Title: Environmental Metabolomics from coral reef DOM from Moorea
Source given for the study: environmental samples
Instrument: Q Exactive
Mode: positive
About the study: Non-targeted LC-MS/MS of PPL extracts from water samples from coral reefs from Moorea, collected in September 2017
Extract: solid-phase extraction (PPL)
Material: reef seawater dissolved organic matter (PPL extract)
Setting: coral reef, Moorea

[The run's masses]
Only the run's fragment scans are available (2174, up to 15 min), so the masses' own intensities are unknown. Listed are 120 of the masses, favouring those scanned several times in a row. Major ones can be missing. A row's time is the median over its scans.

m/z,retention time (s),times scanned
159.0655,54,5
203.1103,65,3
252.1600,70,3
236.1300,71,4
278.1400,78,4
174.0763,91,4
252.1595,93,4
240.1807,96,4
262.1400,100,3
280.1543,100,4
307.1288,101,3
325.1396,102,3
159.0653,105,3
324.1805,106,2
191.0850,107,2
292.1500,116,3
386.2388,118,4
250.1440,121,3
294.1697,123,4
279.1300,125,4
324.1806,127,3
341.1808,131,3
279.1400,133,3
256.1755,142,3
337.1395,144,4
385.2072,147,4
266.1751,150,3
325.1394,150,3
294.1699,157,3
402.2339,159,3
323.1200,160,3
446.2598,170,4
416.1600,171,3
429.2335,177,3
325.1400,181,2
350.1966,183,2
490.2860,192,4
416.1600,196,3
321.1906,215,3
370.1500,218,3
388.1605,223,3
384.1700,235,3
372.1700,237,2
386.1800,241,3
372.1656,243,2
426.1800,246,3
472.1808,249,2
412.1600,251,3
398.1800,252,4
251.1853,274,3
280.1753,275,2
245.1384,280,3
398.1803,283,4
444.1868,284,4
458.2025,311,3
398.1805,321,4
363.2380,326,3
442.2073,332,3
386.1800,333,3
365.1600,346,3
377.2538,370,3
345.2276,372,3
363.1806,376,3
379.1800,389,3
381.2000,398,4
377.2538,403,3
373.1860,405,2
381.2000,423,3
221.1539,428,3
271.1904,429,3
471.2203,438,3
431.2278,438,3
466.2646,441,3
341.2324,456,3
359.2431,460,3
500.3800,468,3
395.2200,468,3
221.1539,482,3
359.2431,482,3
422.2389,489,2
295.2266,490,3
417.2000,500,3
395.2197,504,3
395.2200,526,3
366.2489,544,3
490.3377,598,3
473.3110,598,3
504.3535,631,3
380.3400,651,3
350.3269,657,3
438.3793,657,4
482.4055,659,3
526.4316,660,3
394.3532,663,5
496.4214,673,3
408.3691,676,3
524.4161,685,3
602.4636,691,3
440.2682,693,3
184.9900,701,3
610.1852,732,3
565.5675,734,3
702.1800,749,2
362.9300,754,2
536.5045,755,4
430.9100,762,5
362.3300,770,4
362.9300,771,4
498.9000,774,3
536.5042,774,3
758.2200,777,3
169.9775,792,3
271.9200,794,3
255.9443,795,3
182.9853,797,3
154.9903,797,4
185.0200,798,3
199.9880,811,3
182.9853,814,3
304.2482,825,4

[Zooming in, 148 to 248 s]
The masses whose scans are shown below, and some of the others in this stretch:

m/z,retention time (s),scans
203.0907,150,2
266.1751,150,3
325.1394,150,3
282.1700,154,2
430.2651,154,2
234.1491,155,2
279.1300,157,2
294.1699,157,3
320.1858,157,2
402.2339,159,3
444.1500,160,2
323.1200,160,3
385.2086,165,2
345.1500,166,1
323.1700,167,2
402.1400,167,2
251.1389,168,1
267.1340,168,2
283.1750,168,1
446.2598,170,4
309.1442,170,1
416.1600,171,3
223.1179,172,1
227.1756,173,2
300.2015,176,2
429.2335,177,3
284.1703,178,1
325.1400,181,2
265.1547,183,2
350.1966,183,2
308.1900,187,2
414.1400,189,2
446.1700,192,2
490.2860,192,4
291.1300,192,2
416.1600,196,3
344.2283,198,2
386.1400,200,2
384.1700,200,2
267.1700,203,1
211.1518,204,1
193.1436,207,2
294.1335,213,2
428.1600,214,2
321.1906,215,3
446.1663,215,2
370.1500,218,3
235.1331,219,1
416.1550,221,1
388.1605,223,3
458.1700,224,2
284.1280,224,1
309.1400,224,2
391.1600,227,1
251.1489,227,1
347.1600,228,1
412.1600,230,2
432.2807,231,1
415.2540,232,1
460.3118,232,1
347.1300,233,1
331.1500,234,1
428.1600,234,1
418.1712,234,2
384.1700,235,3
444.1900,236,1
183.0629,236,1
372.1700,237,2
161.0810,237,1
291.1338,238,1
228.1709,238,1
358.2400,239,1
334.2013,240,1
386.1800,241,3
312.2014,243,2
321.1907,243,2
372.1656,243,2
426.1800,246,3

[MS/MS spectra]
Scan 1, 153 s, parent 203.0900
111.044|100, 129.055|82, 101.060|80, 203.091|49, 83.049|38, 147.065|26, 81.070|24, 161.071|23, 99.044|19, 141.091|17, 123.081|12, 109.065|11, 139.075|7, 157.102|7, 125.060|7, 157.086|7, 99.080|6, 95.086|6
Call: By mass alone: 157.102 C12H13+, 157.086 C8H13O3+, 147.065 C6H11O4+, 141.091 C8H13O2+, 129.055 C6H9O3+, 125.060 C7H9O2+, 123.081 C8H11O+, 111.044 C6H7O2+, 109.065 C7H9O+, 101.060 C5H9O2+, 99.080 C6H11O+, 99.044 C5H7O2+, 95.086 C7H11+, 83.049 C5H7O+, 81.070 C6H9+. Formula: undetermined. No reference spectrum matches.

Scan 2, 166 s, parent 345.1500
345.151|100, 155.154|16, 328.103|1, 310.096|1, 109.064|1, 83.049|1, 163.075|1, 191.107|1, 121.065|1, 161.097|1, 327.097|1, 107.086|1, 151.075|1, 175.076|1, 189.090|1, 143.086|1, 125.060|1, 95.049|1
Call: By mass alone: 121.065 C8H9O+, 83.049 C5H7O+. Formula: undetermined. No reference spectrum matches.

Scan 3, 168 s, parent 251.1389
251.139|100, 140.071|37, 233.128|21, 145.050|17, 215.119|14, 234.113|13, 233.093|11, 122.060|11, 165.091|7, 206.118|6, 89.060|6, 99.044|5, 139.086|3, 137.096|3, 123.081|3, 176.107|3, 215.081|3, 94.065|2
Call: The ion is C13H19N2O3+.
Peak assignments:
251.139 precursor
234.113 C13H16NO3+ (NH3 lost)
233.128 C13H17N2O2+ (H2O lost)
215.119 C13H15N2O+ (2 H2O lost)
206.118 C12H16NO2+ (CH3NO lost)
176.107 C11H14NO+ (C2H5NO2 lost)
165.091 C10H13O2+ (C3H6N2O lost)
140.071 C7H10NO2+ (C6H9NO lost)
139.086 C7H11N2O+ (C6H8O2 lost)
137.096 C9H13O+ (C4H6N2O2 lost)
123.081 C8H11O+ (C5H8N2O2 lost)
122.060 C7H8NO+ (C6H11NO2 lost)
99.044 C5H7O2+ (C8H12N2O lost)
94.065 C6H8N+ (C7H11NO3 lost)

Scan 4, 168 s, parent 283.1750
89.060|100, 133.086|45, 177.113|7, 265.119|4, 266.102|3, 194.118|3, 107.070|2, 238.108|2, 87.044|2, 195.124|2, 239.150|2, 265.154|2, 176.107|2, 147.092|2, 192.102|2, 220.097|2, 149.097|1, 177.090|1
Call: Putatively Hexaethylene glycol (C12H26O7, [M+H]+): OCCOCCOCCOCCOCCOCCO.
Peak assignments:
177.113 C8H17O4+ (C4H10O3 lost)
133.086 C6H13O3+ (C6H14O4 lost)
89.060 C4H9O2+ (C8H18O5 lost)
87.044 C4H7O2+

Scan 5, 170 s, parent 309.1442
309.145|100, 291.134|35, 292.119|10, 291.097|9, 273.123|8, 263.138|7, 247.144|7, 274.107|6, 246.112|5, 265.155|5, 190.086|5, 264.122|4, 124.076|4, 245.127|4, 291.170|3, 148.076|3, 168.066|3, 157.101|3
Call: The ion is C15H21N2O5+.
Peak assignments:
309.145 precursor
291.134 C15H19N2O4+ (H2O lost)
274.107 C15H16NO4+ (H2O + NH3 lost)
273.123 C15H17N2O3+ (2 H2O lost)
265.155 C14H21N2O3+ (CO2 lost)
263.138 C14H19N2O3+ (CH2O2 lost)
247.144 C14H19N2O2+ (CH2O3 lost)
246.112 C14H16NO3+ (CH5NO2 lost)
190.086 C11H12NO2+ (C4H9NO3 lost)
168.066 C8H10NO3+ (C7H11NO2 lost)
157.101 C12H13+ (C3H8N2O5 lost)
148.076 C9H10NO+ (C6H11NO4 lost)
124.076 C7H10NO+ (C8H11NO4 lost)

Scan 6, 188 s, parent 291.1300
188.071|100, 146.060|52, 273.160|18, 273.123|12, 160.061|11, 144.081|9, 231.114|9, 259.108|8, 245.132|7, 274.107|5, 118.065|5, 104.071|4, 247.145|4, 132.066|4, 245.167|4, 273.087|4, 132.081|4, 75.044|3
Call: By mass alone: 160.061 C6H10NO4+. Formula: undetermined. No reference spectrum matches.

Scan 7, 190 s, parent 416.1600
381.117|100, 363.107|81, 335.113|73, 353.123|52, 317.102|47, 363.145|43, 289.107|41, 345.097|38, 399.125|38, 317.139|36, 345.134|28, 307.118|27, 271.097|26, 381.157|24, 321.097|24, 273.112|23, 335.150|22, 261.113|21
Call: Formula: undetermined. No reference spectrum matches.

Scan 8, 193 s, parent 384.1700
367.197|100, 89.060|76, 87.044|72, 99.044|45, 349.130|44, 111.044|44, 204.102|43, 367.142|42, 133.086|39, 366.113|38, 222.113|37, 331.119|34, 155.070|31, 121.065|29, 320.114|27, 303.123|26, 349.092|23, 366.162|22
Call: Neutral losses: NH3 to 367.142. By mass alone: 155.070 C8H11O3+, 133.086 C6H13O3+, 121.065 C8H9O+, 111.044 C6H7O2+, 99.044 C5H7O2+, 89.060 C4H9O2+, 87.044 C4H7O2+. Possible markers: 133.086 (polyethylene glycol unit), 89.060 (polyethylene glycol unit). Formula: undetermined. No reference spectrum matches.

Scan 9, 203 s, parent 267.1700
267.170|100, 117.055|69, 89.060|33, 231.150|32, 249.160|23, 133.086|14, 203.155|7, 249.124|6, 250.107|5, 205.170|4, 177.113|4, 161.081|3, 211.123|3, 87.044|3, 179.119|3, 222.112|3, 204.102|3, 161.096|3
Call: The ion is C14H23N2O3+.
Peak assignments:
267.170 precursor
249.160 C14H21N2O2+ (H2O lost)
231.150 C14H19N2O+ (2 H2O lost)
205.170 C13H21N2+ (CH2O3 lost)
203.155 C13H19N2+ (CH2O2 + H2O lost)
179.119 C10H15N2O+ (C4H8O2 lost)
117.055 C5H9O3+ (C9H14N2 lost)
87.044 C4H7O2+ (C10H16N2O lost)

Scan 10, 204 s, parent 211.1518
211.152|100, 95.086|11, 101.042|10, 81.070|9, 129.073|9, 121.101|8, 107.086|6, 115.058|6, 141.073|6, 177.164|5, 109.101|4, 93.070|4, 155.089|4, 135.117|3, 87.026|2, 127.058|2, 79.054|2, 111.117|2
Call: The ion is C13H23S+.
Peak assignments:
211.152 precursor
177.164 C13H21+ (H2S lost)
155.089 C9H15S+ (C4H8 lost)
141.073 C8H13S+ (C5H10 lost)
135.117 C10H15+ (C3H8S lost)
129.073 C7H13S+ (C6H10 lost)
127.058 C7H11S+ (C6H12 lost)
121.101 C9H13+ (C4H10S lost)
115.058 C6H11S+ (C7H12 lost)
111.117 C8H15+ (C5H8S lost)
109.101 C8H13+ (C5H10S lost)
107.086 C8H11+ (C5H12S lost)
101.042 C5H9S+ (C8H14 lost)
95.086 C7H11+ (C6H12S lost)
93.070 C7H9+ (C6H14S lost)
87.026 C4H7S+ (C9H16 lost)
81.070 C6H9+ (C7H14S lost)
79.054 C6H7+ (C7H16S lost)

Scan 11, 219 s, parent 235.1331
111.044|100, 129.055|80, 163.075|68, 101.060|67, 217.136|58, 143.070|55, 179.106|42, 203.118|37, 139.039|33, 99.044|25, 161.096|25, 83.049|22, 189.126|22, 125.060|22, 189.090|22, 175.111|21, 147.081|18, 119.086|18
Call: The ion is C14H19O3+.
Peak assignments:
179.106 C11H15O2+ (C3H4O lost)
163.075 C10H11O2+ (C4H8O lost)
161.096 C11H13O+ (C3H6O2 lost)
147.081 C10H11O+ (C4H8O2 lost)
143.070 C7H11O3+ (C7H8 lost)
139.039 C7H7O3+ (C7H12 lost)
129.055 C6H9O3+ (C8H10 lost)
125.060 C7H9O2+ (C7H10O lost)
119.086 C9H11+ (C5H8O3 lost)
111.044 C6H7O2+ (C8H12O lost)
101.060 C5H9O2+ (C9H10O lost)
99.044 C5H7O2+ (C9H12O lost)
83.049 C5H7O+ (C9H12O2 lost)

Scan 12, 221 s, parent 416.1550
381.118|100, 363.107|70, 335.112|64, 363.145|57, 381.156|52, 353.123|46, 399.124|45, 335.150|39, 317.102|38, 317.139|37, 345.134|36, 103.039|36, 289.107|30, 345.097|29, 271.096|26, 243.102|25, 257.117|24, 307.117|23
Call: Likely formula C18H22O10 ([M+NH4]+, ion C18H26NO10+).
Peak assignments:
381.118 C18H21O9+ (H2O + NH3 lost)
363.107 C18H19O8+ (2 H2O + NH3 lost)
353.123 C17H21O8+ (CH5NO2 lost)
345.097 C18H17O7+
335.112 C17H19O7+
317.102 C17H17O6+
307.117 C16H19O6+ (C2H7NO4 lost)
289.107 C16H17O5+
271.096 C16H15O4+
257.117 C16H17O3+
243.102 C15H15O3+
103.039 C4H7O3+

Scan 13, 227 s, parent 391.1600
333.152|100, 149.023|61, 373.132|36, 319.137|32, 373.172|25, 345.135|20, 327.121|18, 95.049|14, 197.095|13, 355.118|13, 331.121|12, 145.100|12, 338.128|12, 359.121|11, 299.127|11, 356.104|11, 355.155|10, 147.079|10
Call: By mass alone: 95.049 C6H7O+. Formula: undetermined. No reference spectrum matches.

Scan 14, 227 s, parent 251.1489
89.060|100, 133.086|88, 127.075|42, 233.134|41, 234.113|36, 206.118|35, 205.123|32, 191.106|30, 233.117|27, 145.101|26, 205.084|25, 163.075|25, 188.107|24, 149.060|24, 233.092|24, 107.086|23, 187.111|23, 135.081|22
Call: By mass alone: 133.086 C6H13O3+, 89.060 C4H9O2+. Possible markers: 133.086 (polyethylene glycol unit), 89.060 (polyethylene glycol unit). Formula candidates: C11H23O6+, score 0.17. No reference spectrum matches.

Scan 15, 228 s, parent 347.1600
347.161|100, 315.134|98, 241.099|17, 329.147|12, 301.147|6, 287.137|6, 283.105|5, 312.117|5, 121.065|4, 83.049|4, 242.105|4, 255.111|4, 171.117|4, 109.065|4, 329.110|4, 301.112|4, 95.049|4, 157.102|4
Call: Likely formula C18H22N2O5 ([M+H]+, ion C18H23N2O5+).
Peak assignments:
347.161 precursor
315.134 C17H19N2O4+ (CH4O lost)
171.117 C13H15+ (C5H8N2O5 lost)
121.065 C8H9O+
109.065 C7H9O+
83.049 C5H7O+

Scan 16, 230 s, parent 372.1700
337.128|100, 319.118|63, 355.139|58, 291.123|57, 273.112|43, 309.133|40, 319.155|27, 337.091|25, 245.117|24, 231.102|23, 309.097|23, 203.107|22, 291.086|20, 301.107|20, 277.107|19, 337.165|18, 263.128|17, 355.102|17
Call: Likely metal adduct ion.

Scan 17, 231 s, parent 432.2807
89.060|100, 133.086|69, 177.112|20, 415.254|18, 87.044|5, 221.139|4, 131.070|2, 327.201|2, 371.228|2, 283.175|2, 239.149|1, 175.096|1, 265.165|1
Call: [M+NH4]+ of C18H38O10, probably Nonaethylene glycol, OCCOCCOCCOCCOCCOCCOCCOCCOCCO.
Peak assignments:
415.254 C18H39O10+ (NH3 lost)
177.112 C8H17O4+
133.086 C6H13O3+
89.060 C4H9O2+
87.044 C4H7O2+
Possible structures for C18H38O10 [M+NH4]+ (probability):
Nonaethylene glycol, OCCOCCOCCOCCOCCOCCOCCOCCOCCO (88%)
something else (12%)

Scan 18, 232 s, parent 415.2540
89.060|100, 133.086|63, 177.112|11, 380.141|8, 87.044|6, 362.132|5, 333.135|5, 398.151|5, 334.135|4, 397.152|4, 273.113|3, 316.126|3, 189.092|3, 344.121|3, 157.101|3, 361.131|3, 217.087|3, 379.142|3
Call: Comes out with scan 17, and the two masses fit one molecule, C18H38O10, as [M+NH4]+ there and [M+H]+ here. [M+H]+ of C18H38O10, probably Nonaethylene glycol, OCCOCCOCCOCCOCCOCCOCCOCCOCCO. Class: Organooxygen compounds.
Peak assignments:
177.112 C8H17O4+
133.086 C6H13O3+
89.060 C4H9O2+
87.044 C4H7O2+
Possible structures for C18H38O10 [M+H]+ (probability):
Nonaethylene glycol, OCCOCCOCCOCCOCCOCCOCCOCCOCCO (87%)
something else (13%)

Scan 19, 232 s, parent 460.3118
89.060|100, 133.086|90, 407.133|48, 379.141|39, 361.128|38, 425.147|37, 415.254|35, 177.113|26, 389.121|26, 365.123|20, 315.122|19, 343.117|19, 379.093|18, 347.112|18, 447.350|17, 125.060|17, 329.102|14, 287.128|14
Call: Likely formula C20H42O10 ([M+NH4]+, ion C20H46NO10+). Much of the strong signal is not assigned to this ion.

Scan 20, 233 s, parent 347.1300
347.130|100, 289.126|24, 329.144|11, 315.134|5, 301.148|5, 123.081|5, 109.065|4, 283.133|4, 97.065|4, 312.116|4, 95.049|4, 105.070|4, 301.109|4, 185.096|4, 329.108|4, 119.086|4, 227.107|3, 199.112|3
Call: By mass alone: 123.081 C8H11O+, 119.086 C9H11+, 109.065 C7H9O+, 105.070 C8H9+, 97.065 C6H9O+, 95.049 C6H7O+. Formula: undetermined. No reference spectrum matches.

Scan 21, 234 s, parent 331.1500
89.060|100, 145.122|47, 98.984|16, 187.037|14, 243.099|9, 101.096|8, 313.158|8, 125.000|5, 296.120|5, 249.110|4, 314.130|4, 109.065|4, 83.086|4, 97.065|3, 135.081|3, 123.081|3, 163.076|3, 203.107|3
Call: By mass alone: 145.122 C8H17O2+, 101.096 C6H13O+, 89.060 C4H9O2+. Possible markers: 89.060 (polyethylene glycol unit). Formula: undetermined. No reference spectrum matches.

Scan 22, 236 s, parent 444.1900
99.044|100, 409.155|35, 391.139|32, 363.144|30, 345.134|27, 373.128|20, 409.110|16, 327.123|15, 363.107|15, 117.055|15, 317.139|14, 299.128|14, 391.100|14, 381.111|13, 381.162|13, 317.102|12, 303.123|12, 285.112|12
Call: By mass alone: 117.055 C5H9O3+, 99.044 C5H7O2+. Formula: undetermined. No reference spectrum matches.

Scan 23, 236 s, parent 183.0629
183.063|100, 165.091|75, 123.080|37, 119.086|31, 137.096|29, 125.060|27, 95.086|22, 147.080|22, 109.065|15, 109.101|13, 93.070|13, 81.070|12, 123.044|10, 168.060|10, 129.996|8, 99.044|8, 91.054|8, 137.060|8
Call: The ion is C7H12NaO4+. This ion alone may not settle the call.

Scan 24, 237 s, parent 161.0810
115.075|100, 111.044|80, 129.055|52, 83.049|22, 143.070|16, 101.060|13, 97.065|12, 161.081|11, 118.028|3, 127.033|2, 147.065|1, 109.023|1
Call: Tentatively Methyl hexanedioate, COC(=O)CCCCC(=O)O or a related isomer (C7H12O4, [M+H]+).
Peak assignments:
161.081 precursor
143.070 C7H11O3+ (H2O lost)
129.055 C6H9O3+ (CH4O lost)
115.075 C6H11O2+ (CH2O2 lost)
111.044 C6H7O2+
101.060 C5H9O2+ (C2H4O2 lost)
97.065 C6H9O+ (CH2O2 + H2O lost)
83.049 C5H7O+ (C2H6O3 lost)
Possible structures for C7H12O4 [M+H]+ (probability):
Methyl hexanedioate, COC(=O)CCCCC(=O)O (28%)
pimelic acid, O=C(O)CCCCCC(=O)O (7%)
something else (65%)

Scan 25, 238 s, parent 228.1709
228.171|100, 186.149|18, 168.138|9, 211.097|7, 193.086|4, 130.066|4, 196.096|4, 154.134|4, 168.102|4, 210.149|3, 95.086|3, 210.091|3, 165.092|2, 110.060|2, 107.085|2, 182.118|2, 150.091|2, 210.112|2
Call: Best ion formula, uncertain: C11H22N3O2+.
Peak assignments:
228.171 precursor
186.149 C10H20NO2+ (CH2N2 lost)
182.118 C10H16NO2+ (CH6N2 lost)
168.138 C10H18NO+ (CH4N2O lost)
168.102 C9H14NO2+ (C2H8N2 lost)
154.134 C8H16N3+ (C3H6O2 lost)
150.091 C9H12NO+
110.060 C6H8NO+ (C5H14N2O lost)
107.085 C8H11+ (C3H11N3O2 lost)
95.086 C7H11+ (C4H11N3O2 lost)

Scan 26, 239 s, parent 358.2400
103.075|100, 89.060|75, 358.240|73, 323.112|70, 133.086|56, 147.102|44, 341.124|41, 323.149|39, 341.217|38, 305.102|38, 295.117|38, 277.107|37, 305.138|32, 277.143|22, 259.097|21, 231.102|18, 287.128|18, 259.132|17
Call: By mass alone: 147.102 C7H15O3+, 133.086 C6H13O3+, 103.075 C5H11O2+, 89.060 C4H9O2+. Possible markers: 133.086 (polyethylene glycol unit), 89.060 (polyethylene glycol unit). Formula: undetermined. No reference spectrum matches.

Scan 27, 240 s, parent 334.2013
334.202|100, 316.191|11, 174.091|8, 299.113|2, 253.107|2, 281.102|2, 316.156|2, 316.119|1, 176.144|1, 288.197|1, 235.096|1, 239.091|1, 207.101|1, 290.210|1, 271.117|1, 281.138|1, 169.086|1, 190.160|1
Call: Likely formula C19H27NO4 ([M+H]+, ion C19H28NO4+).
Peak assignments:
334.202 precursor
316.191 C19H26NO3+ (H2O lost)
288.197 C18H26NO2+ (CH2O2 lost)
235.096 C13H15O4+ (C6H13N lost)
207.101 C12H15O3+ (C7H13NO lost)
190.160 C13H20N+ (C6H8O4 lost)
176.144 C12H18N+ (C7H10O4 lost)
174.091 C11H12NO+ (C8H16O3 lost)
169.086 C9H13O3+ (C10H15NO lost)

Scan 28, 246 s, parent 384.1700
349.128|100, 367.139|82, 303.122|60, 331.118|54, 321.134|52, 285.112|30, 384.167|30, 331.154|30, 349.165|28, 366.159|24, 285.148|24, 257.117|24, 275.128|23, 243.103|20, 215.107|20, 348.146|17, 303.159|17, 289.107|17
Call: Likely metal adduct ion. This scan alone may not settle the call.

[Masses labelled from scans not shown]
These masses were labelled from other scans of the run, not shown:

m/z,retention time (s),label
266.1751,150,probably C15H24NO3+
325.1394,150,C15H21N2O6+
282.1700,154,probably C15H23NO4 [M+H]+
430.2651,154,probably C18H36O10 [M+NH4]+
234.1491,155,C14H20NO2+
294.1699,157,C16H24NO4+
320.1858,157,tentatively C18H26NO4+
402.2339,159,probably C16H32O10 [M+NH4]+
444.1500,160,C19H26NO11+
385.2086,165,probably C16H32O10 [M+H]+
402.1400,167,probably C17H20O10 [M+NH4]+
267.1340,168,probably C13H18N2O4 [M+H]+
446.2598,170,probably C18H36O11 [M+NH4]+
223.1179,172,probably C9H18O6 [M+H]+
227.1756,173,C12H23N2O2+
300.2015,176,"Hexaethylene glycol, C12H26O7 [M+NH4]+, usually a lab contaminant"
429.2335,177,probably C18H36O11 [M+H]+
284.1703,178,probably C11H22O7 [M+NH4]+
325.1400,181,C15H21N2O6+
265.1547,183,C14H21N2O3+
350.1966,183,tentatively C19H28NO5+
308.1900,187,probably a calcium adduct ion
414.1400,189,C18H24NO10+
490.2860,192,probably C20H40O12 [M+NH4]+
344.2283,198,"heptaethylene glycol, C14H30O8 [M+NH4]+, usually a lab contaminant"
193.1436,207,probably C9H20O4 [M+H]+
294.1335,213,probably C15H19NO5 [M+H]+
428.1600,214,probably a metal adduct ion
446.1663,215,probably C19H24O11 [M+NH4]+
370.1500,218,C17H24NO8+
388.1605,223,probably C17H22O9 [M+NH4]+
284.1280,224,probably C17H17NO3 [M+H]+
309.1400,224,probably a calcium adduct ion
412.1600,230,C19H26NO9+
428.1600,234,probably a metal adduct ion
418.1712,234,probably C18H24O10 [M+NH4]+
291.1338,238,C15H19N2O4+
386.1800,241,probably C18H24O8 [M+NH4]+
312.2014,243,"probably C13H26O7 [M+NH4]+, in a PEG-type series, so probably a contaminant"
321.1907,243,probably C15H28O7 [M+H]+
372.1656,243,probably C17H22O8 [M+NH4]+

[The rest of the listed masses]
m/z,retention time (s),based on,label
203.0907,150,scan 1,not assigned
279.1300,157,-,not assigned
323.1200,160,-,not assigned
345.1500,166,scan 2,not assigned
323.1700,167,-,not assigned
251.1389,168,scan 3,C13H19N2O3+
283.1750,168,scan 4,"putatively Hexaethylene glycol, C12H26O7 [M+H]+, usually a lab contaminant"
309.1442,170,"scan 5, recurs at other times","C15H21N2O5+ (perhaps background, or a peak's tail)"
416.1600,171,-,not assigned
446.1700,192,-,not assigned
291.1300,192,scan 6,not assigned
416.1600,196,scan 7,not assigned
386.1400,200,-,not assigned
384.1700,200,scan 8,not assigned
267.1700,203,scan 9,C14H23N2O3+
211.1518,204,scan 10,C13H23S+
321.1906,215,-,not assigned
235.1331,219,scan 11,C14H19O3+
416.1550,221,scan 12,probably C18H22O10 [M+NH4]+
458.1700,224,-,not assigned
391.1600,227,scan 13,not assigned
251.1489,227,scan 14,not assigned
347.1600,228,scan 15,probably C18H22N2O5 [M+H]+
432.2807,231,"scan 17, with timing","probably [M+NH4]+ of the molecule that gives 415.2540 (likely Nonaethylene glycol), usually a lab contaminant"
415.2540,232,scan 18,"likely Nonaethylene glycol, C18H38O10 [M+H]+, usually a lab contaminant"
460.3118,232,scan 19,"probably C20H42O10 [M+NH4]+ (the spectrum may be mixed), in a PEG-type series, so probably a contaminant"
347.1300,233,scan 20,not assigned
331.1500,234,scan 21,not assigned
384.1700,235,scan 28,probably a metal adduct ion
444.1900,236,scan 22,not assigned
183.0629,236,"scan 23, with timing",probably [M+Na]+ of the molecule that gives 161.0810 (tentatively Methyl hexanedioate or an isomer)
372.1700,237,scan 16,probably a metal adduct ion
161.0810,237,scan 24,"tentatively Methyl hexanedioate or an isomer, C7H12O4 [M+H]+"
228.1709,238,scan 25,tentatively C11H22N3O2+
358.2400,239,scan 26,not assigned
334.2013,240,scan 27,probably C19H27NO4 [M+H]+
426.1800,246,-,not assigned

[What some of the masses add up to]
- At 232 s, 2 masses probably come from one molecule, likely Nonaethylene glycol (C18H38O10), usually a lab contaminant: 415.2540 [M+H]+ and 432.2807 [M+NH4]+.
- At 237 s, 2 masses probably come from one molecule, tentatively Methyl hexanedioate or an isomer (C7H12O4): 161.0810 [M+H]+ and 183.0629 [M+Na]+.